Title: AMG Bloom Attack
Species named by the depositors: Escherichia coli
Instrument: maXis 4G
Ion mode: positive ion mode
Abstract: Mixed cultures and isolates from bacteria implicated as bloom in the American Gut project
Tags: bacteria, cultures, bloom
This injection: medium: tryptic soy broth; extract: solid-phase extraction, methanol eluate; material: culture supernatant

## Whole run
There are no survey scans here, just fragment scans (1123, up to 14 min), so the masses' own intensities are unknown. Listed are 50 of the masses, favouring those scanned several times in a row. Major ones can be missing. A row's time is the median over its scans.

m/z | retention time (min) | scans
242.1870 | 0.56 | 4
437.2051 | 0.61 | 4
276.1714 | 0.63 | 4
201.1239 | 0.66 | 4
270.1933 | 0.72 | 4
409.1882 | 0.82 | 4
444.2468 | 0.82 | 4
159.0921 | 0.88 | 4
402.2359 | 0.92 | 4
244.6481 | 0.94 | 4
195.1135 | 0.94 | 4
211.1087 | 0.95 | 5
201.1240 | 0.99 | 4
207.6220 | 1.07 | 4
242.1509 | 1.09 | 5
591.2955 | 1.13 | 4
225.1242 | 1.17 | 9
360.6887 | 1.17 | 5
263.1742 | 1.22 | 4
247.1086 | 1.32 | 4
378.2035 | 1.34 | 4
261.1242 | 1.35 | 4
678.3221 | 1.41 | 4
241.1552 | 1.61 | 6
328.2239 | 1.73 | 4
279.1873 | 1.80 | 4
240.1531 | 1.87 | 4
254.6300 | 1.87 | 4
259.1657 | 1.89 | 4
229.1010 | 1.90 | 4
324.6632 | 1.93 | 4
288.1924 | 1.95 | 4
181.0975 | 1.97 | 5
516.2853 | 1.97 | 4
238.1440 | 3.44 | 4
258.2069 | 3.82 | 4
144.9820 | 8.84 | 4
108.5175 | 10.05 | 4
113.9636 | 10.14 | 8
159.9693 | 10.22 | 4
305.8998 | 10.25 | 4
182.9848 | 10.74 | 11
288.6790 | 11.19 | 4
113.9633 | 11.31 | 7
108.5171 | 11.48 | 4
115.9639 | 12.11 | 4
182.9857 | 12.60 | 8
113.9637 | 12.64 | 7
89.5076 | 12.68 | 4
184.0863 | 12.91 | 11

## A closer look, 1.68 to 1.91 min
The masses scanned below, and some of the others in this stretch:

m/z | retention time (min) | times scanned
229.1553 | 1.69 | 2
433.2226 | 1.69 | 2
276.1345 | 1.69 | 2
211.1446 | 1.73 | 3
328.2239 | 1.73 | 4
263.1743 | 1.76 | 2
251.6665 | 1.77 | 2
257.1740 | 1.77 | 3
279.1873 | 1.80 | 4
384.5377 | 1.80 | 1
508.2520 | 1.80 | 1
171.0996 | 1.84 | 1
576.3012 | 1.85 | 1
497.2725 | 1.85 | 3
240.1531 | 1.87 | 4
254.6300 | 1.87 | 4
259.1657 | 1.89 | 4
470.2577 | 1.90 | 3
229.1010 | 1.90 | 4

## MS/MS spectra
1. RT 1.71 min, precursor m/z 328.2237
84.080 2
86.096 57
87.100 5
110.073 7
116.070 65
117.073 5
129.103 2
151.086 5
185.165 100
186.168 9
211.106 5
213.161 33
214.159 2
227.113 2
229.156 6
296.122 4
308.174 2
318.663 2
C16H30N3O4+; most likely C16H29N3O4 as [M+H]+. No structure assigned.
Annotated peaks: m/z 185.165 C10H21N2O+ loss of C6H9NO3; m/z 151.086 C8H11N2O+ loss of C8H19NO3; m/z 116.070 C5H10NO2+; m/z 86.096 C5H12N+
Candidates for C16H29N3O4 [M+H]+, with the chance of each: Val-Leu-Pro, CC(C)CC(NC(=O)C(N)C(C)C)C(=O)N1CCCC1C(=O)O 0.29; Val-Ile-Pro, CCC(C)C(NC(=O)C(N)C(C)C)C(=O)N1CCCC1C(=O)O 0.14; Ile-Val-Pro, CCC(C)C(N)C(=O)NC(C(=O)N1CCCC1C(=O)O)C(C)C 0.06; Leu-Val-Pro, CC(C)CC(N)C(=O)NC(C(=O)N1CCCC1C(=O)O)C(C)C 0.05; none of these 0.46

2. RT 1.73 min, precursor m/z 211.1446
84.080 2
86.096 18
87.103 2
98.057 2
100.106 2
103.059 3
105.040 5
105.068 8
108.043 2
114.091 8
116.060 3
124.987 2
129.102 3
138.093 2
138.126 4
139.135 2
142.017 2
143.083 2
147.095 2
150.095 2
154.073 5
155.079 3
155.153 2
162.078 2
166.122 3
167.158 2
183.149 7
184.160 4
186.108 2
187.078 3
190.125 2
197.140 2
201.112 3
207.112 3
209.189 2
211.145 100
Tentatively Cyclo(proline-leucine), CC(C)CC1NC(=O)C2CCCN2C1=O or a related isomer (C11H18N2O2, [M+H]+).

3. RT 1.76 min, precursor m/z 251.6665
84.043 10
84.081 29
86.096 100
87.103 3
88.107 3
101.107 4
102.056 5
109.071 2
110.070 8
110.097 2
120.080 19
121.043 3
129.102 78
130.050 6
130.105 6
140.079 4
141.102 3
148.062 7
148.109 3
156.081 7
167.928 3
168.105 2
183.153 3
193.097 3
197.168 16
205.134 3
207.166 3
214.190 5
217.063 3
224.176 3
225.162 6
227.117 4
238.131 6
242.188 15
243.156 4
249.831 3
No annotation.

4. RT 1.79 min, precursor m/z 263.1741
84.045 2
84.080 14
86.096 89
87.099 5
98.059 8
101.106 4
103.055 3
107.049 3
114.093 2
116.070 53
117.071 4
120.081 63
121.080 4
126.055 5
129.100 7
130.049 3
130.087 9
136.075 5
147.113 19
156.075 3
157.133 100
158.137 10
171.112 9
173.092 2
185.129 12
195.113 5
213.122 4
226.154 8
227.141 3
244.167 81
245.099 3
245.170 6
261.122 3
By mass alone: 171.112 C8H15N2O2+, 157.133 C8H17N2O+, 147.113 C6H15N2O2+, 136.075 C8H10NO+, 120.081 C8H10N+, 116.070 C5H10NO2+, 86.096 C5H12N+, 84.080 C5H10N+.

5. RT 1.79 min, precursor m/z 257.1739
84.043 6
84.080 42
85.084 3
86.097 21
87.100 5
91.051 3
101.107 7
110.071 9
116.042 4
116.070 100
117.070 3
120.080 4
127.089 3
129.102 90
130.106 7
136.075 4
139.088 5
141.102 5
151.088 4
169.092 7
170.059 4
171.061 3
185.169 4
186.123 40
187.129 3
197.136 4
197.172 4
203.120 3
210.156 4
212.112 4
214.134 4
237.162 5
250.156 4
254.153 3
By mass alone: 110.071 C5H8N3+, 101.107 C5H13N2+, 86.097 C5H12N+.

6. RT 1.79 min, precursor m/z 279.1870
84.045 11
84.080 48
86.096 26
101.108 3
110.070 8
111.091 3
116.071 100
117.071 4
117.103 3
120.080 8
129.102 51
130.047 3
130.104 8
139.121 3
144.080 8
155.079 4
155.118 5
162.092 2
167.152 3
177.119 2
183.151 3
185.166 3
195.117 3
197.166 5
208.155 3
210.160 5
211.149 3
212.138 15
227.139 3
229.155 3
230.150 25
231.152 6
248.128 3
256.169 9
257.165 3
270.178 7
By mass alone: 120.080 C8H10N+, 86.096 C5H12N+.

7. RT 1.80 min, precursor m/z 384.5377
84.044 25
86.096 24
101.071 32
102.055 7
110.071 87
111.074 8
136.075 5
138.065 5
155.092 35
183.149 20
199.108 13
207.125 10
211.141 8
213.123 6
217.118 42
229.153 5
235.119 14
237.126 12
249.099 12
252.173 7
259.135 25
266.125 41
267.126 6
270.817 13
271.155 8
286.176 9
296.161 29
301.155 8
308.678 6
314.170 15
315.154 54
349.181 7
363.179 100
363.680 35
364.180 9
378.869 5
By mass alone: 155.092 C6H11N4O+, 110.071 C5H8N3+, 102.055 C4H8NO2+, 101.071 C4H9N2O+, 86.096 C5H12N+, 84.044 C4H6NO+.

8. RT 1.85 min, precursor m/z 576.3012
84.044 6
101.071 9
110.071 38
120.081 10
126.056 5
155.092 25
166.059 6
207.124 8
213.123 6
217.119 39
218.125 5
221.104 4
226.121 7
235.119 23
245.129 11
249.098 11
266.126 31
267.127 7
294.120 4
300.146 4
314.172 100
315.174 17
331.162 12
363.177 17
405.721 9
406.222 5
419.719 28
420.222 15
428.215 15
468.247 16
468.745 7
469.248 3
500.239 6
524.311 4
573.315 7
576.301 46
By mass alone: 155.092 C6H11N4O+, 120.081 C8H10N+, 110.071 C5H8N3+, 101.071 C4H9N2O+, 84.044 C4H6NO+.

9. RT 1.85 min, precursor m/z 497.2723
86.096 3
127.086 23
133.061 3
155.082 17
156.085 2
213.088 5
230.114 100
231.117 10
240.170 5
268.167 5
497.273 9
Tentatively CCC(C)C(NC(=O)C1CCCN1C(=O)CN)C(=O)N1CCCC1C(=O)NC(CC(N)=O)C(=O)O or a related isomer (C22H36N6O7, [M+H]+). Class: Polypeptides.
Annotated peaks: m/z 497.273 C22H37N6O7+ precursor; m/z 240.170 C12H22N3O2+; m/z 230.114 C9H16N3O4+; m/z 155.082 C7H11N2O2+; m/z 127.086 C6H11N2O+

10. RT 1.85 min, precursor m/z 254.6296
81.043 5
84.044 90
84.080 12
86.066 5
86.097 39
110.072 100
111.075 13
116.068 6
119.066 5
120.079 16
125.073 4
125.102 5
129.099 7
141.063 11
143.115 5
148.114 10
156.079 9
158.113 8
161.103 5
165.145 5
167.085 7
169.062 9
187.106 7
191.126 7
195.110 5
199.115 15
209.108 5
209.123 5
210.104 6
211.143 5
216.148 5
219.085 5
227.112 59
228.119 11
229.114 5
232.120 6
Unassigned.

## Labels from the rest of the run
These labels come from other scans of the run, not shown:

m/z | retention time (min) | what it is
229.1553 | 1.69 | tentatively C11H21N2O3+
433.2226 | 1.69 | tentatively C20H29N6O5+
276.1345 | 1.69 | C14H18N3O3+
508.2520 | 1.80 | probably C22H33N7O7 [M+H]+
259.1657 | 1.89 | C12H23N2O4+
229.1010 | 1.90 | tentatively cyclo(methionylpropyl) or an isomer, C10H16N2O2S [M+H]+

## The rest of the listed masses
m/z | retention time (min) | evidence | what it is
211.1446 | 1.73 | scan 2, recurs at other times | tentatively Cyclo(proline-leucine) or an isomer, C11H18N2O2 [M+H]+ (perhaps background, or a peak's tail)
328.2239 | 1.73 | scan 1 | probably C16H29N3O4 [M+H]+
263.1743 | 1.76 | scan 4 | unknown
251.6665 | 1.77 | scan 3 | unknown
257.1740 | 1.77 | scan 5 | unknown
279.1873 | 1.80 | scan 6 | unknown
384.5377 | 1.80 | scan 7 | unknown
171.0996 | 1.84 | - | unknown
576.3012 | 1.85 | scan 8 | unknown
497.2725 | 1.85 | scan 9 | tentatively CCC(C)C(NC(=O)C1CCCN1C(=O)CN)C(=O)N1CCCC1C(=O)NC(CC(N)=O)C(=O)O or an isomer, C22H36N6O7 [M+H]+
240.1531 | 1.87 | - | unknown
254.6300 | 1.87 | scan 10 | unknown
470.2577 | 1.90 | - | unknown